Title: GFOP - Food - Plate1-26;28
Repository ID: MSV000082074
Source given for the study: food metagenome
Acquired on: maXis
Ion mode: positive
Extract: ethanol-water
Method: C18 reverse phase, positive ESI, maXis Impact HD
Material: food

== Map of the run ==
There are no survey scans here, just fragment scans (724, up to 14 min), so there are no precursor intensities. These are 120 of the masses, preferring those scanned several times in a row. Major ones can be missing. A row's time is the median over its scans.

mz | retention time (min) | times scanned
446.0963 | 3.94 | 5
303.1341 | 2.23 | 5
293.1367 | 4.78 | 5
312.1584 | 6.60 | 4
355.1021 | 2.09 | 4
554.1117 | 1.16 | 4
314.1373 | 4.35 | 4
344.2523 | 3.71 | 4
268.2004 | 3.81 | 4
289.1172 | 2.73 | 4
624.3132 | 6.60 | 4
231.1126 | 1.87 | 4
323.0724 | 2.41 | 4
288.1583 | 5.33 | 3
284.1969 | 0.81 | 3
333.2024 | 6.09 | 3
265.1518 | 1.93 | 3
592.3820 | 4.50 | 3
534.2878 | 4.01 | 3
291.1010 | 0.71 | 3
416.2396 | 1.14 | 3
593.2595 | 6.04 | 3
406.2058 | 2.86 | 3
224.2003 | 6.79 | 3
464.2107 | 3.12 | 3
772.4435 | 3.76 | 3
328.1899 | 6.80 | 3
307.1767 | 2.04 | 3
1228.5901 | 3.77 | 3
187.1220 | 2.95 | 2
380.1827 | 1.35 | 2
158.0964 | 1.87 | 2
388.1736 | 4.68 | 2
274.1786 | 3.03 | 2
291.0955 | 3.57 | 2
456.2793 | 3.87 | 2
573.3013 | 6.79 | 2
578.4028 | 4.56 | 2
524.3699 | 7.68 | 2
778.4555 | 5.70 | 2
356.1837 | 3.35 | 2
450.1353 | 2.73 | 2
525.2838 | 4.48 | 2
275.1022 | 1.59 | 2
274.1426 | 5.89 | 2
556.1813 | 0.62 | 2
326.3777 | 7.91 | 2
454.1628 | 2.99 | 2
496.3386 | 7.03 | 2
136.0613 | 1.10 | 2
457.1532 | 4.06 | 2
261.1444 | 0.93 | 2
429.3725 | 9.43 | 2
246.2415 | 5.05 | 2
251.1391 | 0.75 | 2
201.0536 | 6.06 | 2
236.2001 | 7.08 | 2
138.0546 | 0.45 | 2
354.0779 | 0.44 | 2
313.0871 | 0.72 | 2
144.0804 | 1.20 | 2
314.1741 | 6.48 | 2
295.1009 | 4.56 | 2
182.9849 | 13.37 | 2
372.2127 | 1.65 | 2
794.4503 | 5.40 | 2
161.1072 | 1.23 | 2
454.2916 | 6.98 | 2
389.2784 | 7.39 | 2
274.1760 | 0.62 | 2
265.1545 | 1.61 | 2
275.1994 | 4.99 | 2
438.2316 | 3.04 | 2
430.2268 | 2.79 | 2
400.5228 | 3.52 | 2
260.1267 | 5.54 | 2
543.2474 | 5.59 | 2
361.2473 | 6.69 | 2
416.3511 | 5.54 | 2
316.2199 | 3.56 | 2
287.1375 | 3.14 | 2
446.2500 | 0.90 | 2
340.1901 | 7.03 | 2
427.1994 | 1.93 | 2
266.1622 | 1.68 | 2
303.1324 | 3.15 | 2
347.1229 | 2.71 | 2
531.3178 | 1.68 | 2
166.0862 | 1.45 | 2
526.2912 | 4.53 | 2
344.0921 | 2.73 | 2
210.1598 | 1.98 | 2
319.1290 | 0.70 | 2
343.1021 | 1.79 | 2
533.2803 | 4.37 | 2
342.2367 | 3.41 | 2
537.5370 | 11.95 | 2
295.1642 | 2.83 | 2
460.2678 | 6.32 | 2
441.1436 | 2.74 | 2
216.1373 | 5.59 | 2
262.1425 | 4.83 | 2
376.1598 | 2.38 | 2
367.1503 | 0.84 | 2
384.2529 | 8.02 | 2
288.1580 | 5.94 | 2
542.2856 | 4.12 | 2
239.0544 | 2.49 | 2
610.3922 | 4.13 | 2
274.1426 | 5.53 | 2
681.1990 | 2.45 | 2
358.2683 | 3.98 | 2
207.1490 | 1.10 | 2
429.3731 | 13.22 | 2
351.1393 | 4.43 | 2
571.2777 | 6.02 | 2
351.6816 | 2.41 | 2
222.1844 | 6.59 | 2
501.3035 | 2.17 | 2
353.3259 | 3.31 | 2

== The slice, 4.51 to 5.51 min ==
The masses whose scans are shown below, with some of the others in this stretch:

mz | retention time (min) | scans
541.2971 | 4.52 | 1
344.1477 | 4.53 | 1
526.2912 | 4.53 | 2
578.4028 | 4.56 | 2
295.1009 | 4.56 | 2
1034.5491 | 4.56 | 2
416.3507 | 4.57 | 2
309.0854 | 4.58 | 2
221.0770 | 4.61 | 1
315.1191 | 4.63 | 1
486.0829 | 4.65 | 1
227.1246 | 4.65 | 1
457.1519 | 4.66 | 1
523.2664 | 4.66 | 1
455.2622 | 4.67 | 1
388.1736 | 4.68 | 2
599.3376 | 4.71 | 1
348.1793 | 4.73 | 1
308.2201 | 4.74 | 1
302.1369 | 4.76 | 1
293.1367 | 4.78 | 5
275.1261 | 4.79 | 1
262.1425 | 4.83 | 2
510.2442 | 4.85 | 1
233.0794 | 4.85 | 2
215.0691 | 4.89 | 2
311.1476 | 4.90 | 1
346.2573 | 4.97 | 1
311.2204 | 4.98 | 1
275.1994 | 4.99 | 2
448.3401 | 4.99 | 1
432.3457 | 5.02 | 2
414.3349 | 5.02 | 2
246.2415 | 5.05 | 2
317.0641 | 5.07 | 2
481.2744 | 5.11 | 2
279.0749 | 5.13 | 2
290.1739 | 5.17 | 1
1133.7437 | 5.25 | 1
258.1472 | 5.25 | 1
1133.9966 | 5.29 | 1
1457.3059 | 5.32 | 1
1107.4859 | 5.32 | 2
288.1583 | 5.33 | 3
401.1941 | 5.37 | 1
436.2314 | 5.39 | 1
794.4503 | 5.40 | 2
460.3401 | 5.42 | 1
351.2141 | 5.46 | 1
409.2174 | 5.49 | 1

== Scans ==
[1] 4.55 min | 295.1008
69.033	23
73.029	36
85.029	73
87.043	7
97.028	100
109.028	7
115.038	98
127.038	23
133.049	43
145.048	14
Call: The ion is C11H19O9+.
Peaks:
69.033 C4H5O+
73.029 C3H5O2+
85.029 C4H5O2+
87.043 C4H7O2+
97.028 C5H5O2+
109.028 C6H5O2+
115.038 C5H7O3+
127.038 C6H7O3+
133.049 C5H9O4+
145.048 C6H9O4+

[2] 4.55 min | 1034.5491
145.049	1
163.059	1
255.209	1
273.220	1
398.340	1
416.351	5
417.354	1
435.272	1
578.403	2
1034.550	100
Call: C50H83NO21, [M+H]+: Tomatine or an isomer (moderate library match). CC1CCC2(NC1)OC1CC3C4CCC5CC(OC6OC(CO)C(OC7OC(CO)C(O)C(OC8OCC(O)C(O)C8O)C7OC7OC(CO)C(O)C(O)C7O)C(O)C6O)CCC5(C)C4CCC3(C)C1C2C.
Peaks:
145.049 C6H9O4+
163.059 C6H11O5+
255.209 C19H27+
273.220 C19H29O+
398.340 C27H44NO+
416.351 C27H46NO2+
435.272 C25H39O6+
1034.550 C50H84NO21+ precursor

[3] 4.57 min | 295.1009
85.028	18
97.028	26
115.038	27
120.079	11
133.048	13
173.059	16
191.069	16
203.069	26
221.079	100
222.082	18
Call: Losses from the precursor: C6H10O5 to 133.048, C6H12O6 to 115.038. Small ions: 85.028 C4H5O2+. No formula scored well. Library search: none.

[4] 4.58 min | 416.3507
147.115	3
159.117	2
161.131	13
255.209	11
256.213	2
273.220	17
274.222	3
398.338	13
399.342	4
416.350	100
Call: Tentative: Tomatidine (C27H45NO2, [M+H]+), CC1CCC2(NC1)OC1CC3C4CCC5CC(O)CCC5(C)C4CCC3(C)C1C2C, or a close isomer. Belongs to Steroids and steroid derivatives.
Peaks:
147.115 C11H15+
159.117 C12H15+
161.131 C12H17+
255.209 C19H27+
273.220 C19H29O+
398.338 C27H44NO+
416.350 C27H46NO2+ precursor

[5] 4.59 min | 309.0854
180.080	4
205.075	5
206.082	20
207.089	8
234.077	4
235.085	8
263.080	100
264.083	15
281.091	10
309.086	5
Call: Likely Flazin, O=C(O)c1cc2c([nH]c3ccccc32)c(-c2ccc(CO)o2)n1 (C17H12N2O4, [M+H]+). Class: Harmala alkaloids.
Peaks:
205.075 C14H9N2+
235.085 C15H11N2O+
263.080 C16H11N2O2+
281.091 C16H13N2O3+
309.086 C17H13N2O4+ precursor
Possible structures for C17H12N2O4 [M+H]+ (probability):
Flazin, O=C(O)c1cc2c([nH]c3ccccc32)c(-c2ccc(CO)o2)n1 (0.81)
something else (0.19)

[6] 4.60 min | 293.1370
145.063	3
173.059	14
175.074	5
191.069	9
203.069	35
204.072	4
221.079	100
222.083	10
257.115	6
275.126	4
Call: The ion is C16H21O5+. Class: Benzopyrans.
Peaks:
173.059 C11H9O2+
175.074 C11H11O2+
191.069 C11H11O3+
203.069 C12H11O3+
221.079 C12H13O4+
257.115 C16H17O3+
Possible structures for C16H20O5 [M+H]+ (probability):
Coriandrone B, COc1cc2c(c3c1CC(O)C(C)(C)O3)C(=O)OC(C)C2 (0.15)
C=C(C)C(O)Cc1c(OC)cc2c(c1O)C(=O)OC(C)C2 (0.07)
COc1cc2c(c(O)c1CC1OC1(C)C)C(=O)OC(C)C2 (in silico) (0.05)
Coriandrone A, COc1cc2c(c3c1CC(C(C)(C)O)O3)C(=O)OC(C)C2 (0.05)
something else (0.68)

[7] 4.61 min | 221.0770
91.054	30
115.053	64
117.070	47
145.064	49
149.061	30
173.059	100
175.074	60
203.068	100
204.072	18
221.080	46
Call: Best ion formula, uncertain: C10H14NaO4+.
Peaks:
91.054 C7H7+
115.053 C9H7+
117.070 C9H9+
145.064 C10H9O+
203.068 C10H12NaO3+

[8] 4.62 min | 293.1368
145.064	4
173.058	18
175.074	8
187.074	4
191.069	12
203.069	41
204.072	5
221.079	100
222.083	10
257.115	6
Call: The ion is C16H21O5+. Class: Benzopyrans.
Peaks:
145.064 C10H9O+
173.058 C11H9O2+
175.074 C11H11O2+
191.069 C11H11O3+
203.069 C12H11O3+
221.079 C12H13O4+
257.115 C16H17O3+
Possible structures for C16H20O5 [M+H]+ (probability):
Coriandrone B, COc1cc2c(c3c1CC(O)C(C)(C)O3)C(=O)OC(C)C2 (0.15)
C=C(C)C(O)Cc1c(OC)cc2c(c1O)C(=O)OC(C)C2 (0.07)
COc1cc2c(c(O)c1CC1OC1(C)C)C(=O)OC(C)C2 (in silico) (0.05)
Coriandrone A, COc1cc2c(c3c1CC(C(C)(C)O)O3)C(=O)OC(C)C2 (0.05)
something else (0.68)

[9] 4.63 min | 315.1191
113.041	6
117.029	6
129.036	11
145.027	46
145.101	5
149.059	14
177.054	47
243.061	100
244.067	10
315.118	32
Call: Best ion formula, uncertain: C18H19O5+. A better scan would help confirm this.

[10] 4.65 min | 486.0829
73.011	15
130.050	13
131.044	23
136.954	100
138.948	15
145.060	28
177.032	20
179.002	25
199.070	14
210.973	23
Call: Small ions: 145.060 C5H9N2O3+, 130.050 C5H8NO3+. No formula scored well. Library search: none.

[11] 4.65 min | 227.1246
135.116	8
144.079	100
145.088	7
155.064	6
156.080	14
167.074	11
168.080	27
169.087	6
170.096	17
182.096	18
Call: No formula scored well. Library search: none.

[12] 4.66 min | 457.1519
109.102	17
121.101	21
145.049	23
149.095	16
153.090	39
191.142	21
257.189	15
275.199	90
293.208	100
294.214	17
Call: Small ions: 121.101 C9H13+, 109.102 C8H13+. No formula scored well. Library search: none.

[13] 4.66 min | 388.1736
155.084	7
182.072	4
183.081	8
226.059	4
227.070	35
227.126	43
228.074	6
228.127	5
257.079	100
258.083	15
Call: Likely formula C21H22O6 ([M+NH4]+, ion C21H26NO6+).
Peaks:
155.084 C12H11+
183.081 C13H11O+
227.070 C14H11O3+
227.126 C12H19O4+
257.079 C15H13O4+

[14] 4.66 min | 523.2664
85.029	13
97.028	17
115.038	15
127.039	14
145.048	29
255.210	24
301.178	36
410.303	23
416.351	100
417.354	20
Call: Small ions: 115.038 C5H7O3+, 85.029 C4H5O2+. No formula scored well. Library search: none.

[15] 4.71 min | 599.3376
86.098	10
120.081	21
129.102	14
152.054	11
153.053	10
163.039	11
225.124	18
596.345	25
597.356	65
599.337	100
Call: Small ions: 120.081 C8H10N+. No formula scored well. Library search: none.

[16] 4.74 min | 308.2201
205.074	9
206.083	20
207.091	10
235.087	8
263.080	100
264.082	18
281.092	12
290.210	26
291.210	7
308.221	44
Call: The ion is C18H30NO3+. A better scan would help confirm this. Much of the strong signal is not assigned to this ion.

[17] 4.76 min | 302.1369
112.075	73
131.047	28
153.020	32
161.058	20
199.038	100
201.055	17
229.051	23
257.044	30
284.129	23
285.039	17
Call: Tentatively O=C(C1OC1C=Cc1ccc2c(c1)OCO2)N1CCCCC1 or a related isomer (C17H19NO4, [M+H]+). Class: Benzodioxoles.
Peaks:
112.075 C6H10NO+
161.058 C10H9O2+
199.038 C12H7O3+
201.055 C12H9O3+
284.129 C17H18NO3+
Possible structures for C17H19NO4 [M+H]+ (probability):
O=C(C1OC1C=Cc1ccc2c(c1)OCO2)N1CCCCC1 (0.46)
something else (0.54)

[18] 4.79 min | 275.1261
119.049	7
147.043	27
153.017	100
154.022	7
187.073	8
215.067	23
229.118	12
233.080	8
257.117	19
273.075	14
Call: Best ion formula, uncertain: C16H19O4+.
Peaks:
119.049 C8H7O+
147.043 C9H7O2+
153.017 C7H5O4+
233.080 C13H13O4+
257.117 C16H17O3+

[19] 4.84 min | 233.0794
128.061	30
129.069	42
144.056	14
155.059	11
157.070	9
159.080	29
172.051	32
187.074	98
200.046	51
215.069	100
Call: The ion is C13H13O4+.
Peaks:
129.069 C10H9+
159.080 C11H11O+
187.074 C12H11O2+
215.069 C13H11O3+

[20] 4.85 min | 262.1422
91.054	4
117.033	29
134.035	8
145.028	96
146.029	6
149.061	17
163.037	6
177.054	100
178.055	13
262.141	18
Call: The ion is C15H20NO3+. Class: Cinnamic acids and derivatives.
Peaks:
117.033 C8H5O+
145.028 C9H5O2+
177.054 C10H9O3+
262.141 C15H20NO3+ precursor

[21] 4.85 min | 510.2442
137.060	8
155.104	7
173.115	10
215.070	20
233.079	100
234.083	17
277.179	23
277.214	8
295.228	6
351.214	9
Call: Tentative formulas, best first: C24H36N3O9+ 0.17. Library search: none.

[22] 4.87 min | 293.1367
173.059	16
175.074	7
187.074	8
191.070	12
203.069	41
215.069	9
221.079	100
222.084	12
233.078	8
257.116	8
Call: The ion is C16H21O5+.
Peaks:
173.059 C11H9O2+
175.074 C11H11O2+
187.074 C12H11O2+
191.070 C11H11O3+
203.069 C12H11O3+
215.069 C13H11O3+
221.079 C12H13O4+
233.078 C13H13O4+
257.116 C16H17O3+
Possible structures for C16H20O5 [M+H]+ (probability):
Coriandrone B, COc1cc2c(c3c1CC(O)C(C)(C)O3)C(=O)OC(C)C2 (0.15)
C=C(C)C(O)Cc1c(OC)cc2c(c1O)C(=O)OC(C)C2 (0.07)
COc1cc2c(c(O)c1CC1OC1(C)C)C(=O)OC(C)C2 (in silico) (0.05)
Coriandrone A, COc1cc2c(c3c1CC(C(C)(C)O)O3)C(=O)OC(C)C2 (0.05)
something else (0.68)

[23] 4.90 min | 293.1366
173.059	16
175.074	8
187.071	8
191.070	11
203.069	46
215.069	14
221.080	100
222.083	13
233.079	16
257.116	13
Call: The ion is C16H21O5+. Class: Benzopyrans.
Peaks:
173.059 C11H9O2+
175.074 C11H11O2+
191.070 C11H11O3+
203.069 C12H11O3+
215.069 C13H11O3+
221.080 C12H13O4+
233.079 C13H13O4+
257.116 C16H17O3+
Possible structures for C16H20O5 [M+H]+ (probability):
Coriandrone B, COc1cc2c(c3c1CC(O)C(C)(C)O3)C(=O)OC(C)C2 (0.15)
C=C(C)C(O)Cc1c(OC)cc2c(c1O)C(=O)OC(C)C2 (0.07)
COc1cc2c(c(O)c1CC1OC1(C)C)C(=O)OC(C)C2 (in silico) (0.05)
Coriandrone A, COc1cc2c(c3c1CC(C(C)(C)O)O3)C(=O)OC(C)C2 (0.05)
something else (0.68)

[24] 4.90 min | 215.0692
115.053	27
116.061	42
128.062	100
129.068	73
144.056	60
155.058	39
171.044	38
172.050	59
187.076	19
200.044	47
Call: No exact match. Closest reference: 8-(2-hydroxypropan-2-yl)furo[2,3-h]chromen-2-one, CC(C)(O)c1cc2c(ccc3ccc(=O)oc32)o1 ([M+H-H2O]+ 227.0703), shifted by -12.0000 (-C). 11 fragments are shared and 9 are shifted. Ion formula C13H11O3+. The link is tentative.
Peaks:
115.053 C9H7+
129.068 C10H9+
171.044 C11H7O2+
187.076 C12H11O2+

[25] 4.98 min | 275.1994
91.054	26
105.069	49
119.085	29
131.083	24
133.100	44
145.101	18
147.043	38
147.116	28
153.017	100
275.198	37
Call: The ion is C18H27O2+.
Peaks:
91.054 C7H7+
105.069 C8H9+
119.085 C9H11+
133.100 C10H13+
145.101 C11H13+
147.043 C9H7O2+
147.116 C11H15+
275.198 C18H27O2+ precursor

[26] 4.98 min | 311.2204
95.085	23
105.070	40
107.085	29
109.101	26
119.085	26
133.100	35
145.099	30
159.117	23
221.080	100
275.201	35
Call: The ion is C18H31O4+.
Peaks:
95.085 C7H11+
105.070 C8H9+
107.085 C8H11+
109.101 C8H13+
119.085 C9H11+
133.100 C10H13+
145.099 C11H13+
159.117 C12H15+
275.201 C18H27O2+

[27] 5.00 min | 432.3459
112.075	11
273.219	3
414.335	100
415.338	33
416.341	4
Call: Tentatively CC1CNC2C(C)C3C(CC4C5CCC6CC(O)CCC6(C)C5CCC43C)OC2(O)C1 or a related isomer (C27H45NO3, [M+H]+). Class: Steroids and steroid derivatives.
Peaks:
112.075 C6H10NO+
414.335 C27H44NO2+
Possible structures for C27H45NO3 [M+H]+ (probability):
CC1CNC2C(C)C3C(CC4C5CCC6CC(O)CCC6(C)C5CCC43C)OC2(O)C1 (0.25)
CC1CNC2(CC1O)OC1CC3C4CCC5CC(O)CCC5(C)C4CCC3(C)C1C2C (0.06)
Peimine, CC1CCC2N(C1)CC1C3CC4C(CC(O)C5CC(O)CCC54C)C3CCC1C2(C)O (0.03)
something else (0.66)

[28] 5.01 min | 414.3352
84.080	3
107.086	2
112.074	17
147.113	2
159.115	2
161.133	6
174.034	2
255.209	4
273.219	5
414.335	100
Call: Likely formula C27H43NO2 ([M+H]+, ion C27H44NO2+).
Peaks:
84.080 C5H10N+
107.086 C8H11+
112.074 C6H10NO+
255.209 C19H27+
273.219 C19H29O+
414.335 C27H44NO2+ precursor
Possible structures for C27H43NO2 [M+H]+ (probability):
CC1C=CC2(NC1)OC1CC3C4CCC5CC(O)CCC5(C)C4CCC3(C)C1C2C (in silico) (0.11)
CC1CNC2=C(C1)OC1CC3C4CCC5CC(O)CCC5(C)C4CCC3(C)C1C2C (0.06)
CC1CN=C(C(C)C2CCC3C4CCC5CC(O)CCC5(C)C4CCC23C)C(=O)C1 (0.05)
something else (0.78)

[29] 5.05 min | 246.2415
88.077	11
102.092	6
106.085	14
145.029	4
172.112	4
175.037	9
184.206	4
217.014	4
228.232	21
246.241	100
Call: The ion is C14H32NO2+. A better scan would help confirm this.

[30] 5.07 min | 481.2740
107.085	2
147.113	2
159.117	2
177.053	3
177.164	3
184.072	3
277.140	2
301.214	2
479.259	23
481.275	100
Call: Small ions: 159.117 C12H15+, 107.085 C8H11+. Tentative formulas, best first: C21H41N2O10+ 0.35. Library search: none.

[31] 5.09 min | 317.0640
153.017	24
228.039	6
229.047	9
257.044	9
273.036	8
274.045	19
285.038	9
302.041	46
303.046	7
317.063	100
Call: The ion is C16H13O7+. Class: Flavonoids.
Peaks:
153.017 C7H5O4+
229.047 C13H9O4+
257.044 C14H9O5+
273.036 C14H9O6+
285.038 C15H9O6+
317.063 C16H13O7+ precursor

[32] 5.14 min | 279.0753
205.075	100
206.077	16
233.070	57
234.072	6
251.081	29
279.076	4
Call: Likely formula C16H10N2O3 ([M+H]+, ion C16H11N2O3+).
Peaks:
205.075 C14H9N2+
233.070 C15H9N2O+
251.081 C15H11N2O2+
279.076 C16H11N2O3+ precursor
Possible structures for C16H10N2O3 [M+H]+ (probability):
1-(furan-3-yl)-9H-pyrido[3,4-b]indole-3-carboxylic acid, O=C(O)c1cc2c([nH]c3ccccc32)c(-c2ccoc2)n1 (0.17)
Dehydroxymethylflazine, O=C(O)c1cc2c([nH]c3ccccc32)c(-c2ccco2)n1 (0.15)
something else (0.68)

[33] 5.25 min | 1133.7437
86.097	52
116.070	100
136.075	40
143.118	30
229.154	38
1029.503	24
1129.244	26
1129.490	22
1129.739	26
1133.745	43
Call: Small ions: 116.070 C5H10NO2+, 86.097 C5H12N+. No formula scored well. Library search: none.

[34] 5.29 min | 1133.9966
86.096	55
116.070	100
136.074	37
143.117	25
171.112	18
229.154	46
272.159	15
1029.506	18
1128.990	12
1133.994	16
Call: Small ions: 116.070 C5H10NO2+, 86.096 C5H12N+. No formula scored well. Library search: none.

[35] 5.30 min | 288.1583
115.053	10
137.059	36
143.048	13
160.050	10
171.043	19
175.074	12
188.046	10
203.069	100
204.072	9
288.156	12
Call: The ion is C17H22NO3+. Class: Phenols.
Peaks:
115.053 C9H7+
137.059 C8H9O2+
143.048 C10H7O+
171.043 C11H7O2+
175.074 C11H11O2+
203.069 C12H11O3+
288.156 C17H22NO3+ precursor

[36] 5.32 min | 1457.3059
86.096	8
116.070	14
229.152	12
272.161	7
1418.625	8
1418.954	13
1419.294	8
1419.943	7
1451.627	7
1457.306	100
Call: Small ions: 116.070 C5H10NO2+, 86.096 C5H12N+. No formula scored well. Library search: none.

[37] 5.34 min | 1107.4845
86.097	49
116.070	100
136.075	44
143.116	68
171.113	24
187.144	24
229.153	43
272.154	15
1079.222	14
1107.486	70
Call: Small ions: 116.070 C5H10NO2+, 86.097 C5H12N+. No formula scored well. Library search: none.

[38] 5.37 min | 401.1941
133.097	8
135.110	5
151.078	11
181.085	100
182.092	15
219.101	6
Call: Likely formula C23H28O6 ([M+H]+, ion C23H29O6+).
Peaks:
181.085 C10H13O3+
219.101 C13H15O3+

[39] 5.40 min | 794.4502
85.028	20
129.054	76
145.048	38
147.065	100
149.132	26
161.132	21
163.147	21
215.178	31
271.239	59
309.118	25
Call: [M+NH4]+ of C38H64O16; probably Hexsose + Hexsose-deoxyHexose + C20H32, C=CC(C)(CCC=C(C)CCC=C(C)CCC=C(C)COC1OC(CO)C(O)C(O)C1O)OC1OC(CO)C(OC2OC(C)C(O)C(O)C2O)C(O)C1O or a near isomer. Class: Prenol lipids.
Peaks:
85.028 C4H5O2+
129.054 C6H9O3+
145.048 C6H9O4+
147.065 C6H11O4+
149.132 C11H17+
161.132 C12H17+
163.147 C12H19+
215.178 C16H23+
271.239 C20H31+
309.118 C12H21O9+

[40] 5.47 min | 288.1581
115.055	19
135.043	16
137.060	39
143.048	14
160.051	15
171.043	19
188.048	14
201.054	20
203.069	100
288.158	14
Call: The ion is C17H22NO3+.
Peaks:
115.055 C9H7+
135.043 C8H7O2+
137.060 C8H9O2+
143.048 C10H7O+
171.043 C11H7O2+
201.054 C12H9O3+
203.069 C12H11O3+
288.158 C17H22NO3+ precursor

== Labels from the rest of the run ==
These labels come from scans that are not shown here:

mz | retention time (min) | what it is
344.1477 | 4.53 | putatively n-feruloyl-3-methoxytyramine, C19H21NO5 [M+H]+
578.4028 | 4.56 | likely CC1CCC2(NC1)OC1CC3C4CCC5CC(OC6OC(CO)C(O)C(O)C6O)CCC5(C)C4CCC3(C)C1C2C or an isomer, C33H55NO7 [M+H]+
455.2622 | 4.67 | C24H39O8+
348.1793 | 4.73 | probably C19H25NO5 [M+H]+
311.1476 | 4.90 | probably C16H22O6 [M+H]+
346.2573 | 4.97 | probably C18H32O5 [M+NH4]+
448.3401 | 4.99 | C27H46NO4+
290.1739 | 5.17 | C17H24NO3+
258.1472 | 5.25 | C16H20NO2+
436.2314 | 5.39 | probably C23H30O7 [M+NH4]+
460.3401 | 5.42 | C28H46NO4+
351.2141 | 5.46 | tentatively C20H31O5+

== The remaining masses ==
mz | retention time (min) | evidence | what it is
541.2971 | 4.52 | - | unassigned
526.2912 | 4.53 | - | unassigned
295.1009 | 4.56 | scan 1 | C11H19O9+
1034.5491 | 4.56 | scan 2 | tentatively Tomatine or an isomer, C50H83NO21 [M+H]+
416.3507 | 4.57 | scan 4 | tentatively Tomatidine or an isomer, C27H45NO2 [M+H]+
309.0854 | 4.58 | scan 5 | likely Flazin, C17H12N2O4 [M+H]+
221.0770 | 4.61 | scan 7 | tentatively C10H14NaO4+
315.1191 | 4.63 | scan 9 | tentatively C18H19O5+
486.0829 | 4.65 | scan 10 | unassigned
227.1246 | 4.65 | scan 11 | unassigned
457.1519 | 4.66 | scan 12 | unassigned
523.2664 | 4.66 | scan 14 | unassigned
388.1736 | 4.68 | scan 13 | probably C21H22O6 [M+NH4]+
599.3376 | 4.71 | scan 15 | unassigned
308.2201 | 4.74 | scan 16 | probably C18H30NO3+ (the spectrum may be mixed)
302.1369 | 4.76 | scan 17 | tentatively O=C(C1OC1C=Cc1ccc2c(c1)OCO2)N1CCCCC1 or an isomer, C17H19NO4 [M+H]+
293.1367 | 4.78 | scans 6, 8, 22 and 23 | C16H21O5+
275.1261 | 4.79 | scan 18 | tentatively C16H19O4+
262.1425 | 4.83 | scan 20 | C15H20NO3+
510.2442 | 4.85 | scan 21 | unassigned
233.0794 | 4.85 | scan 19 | C13H13O4+
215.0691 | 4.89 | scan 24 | C13H11O3+
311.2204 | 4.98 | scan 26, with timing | probably [M+H-H2O]+ of the molecule that gives 346.2573 (C18H32O5)
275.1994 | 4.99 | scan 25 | C18H27O2+
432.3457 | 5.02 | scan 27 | tentatively CC1CNC2C(C)C3C(CC4C5CCC6CC(O)CCC6(C)C5CCC43C)OC2(O)C1 or an isomer, C27H45NO3 [M+H]+
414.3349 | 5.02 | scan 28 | probably C27H43NO2 [M+H]+
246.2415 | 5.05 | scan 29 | probably C14H32NO2+
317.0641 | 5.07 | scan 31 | C16H13O7+
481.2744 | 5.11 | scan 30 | unassigned
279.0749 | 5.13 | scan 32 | probably C16H10N2O3 [M+H]+
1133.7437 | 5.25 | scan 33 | unassigned
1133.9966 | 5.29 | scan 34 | unassigned
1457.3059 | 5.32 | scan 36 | unassigned
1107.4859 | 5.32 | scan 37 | unassigned
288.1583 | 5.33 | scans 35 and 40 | C17H22NO3+
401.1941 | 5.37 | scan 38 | probably C23H28O6 [M+H]+
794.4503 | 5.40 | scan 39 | likely Hexsose + Hexsose-deoxyHexose + C20H32 or an isomer, C38H64O16 [M+NH4]+
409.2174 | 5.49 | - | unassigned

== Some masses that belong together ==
- At 4.97 min, 2 masses probably come from one molecule, C18H32O5: 346.2573 [M+NH4]+ and 311.2204 [M+H-H2O]+.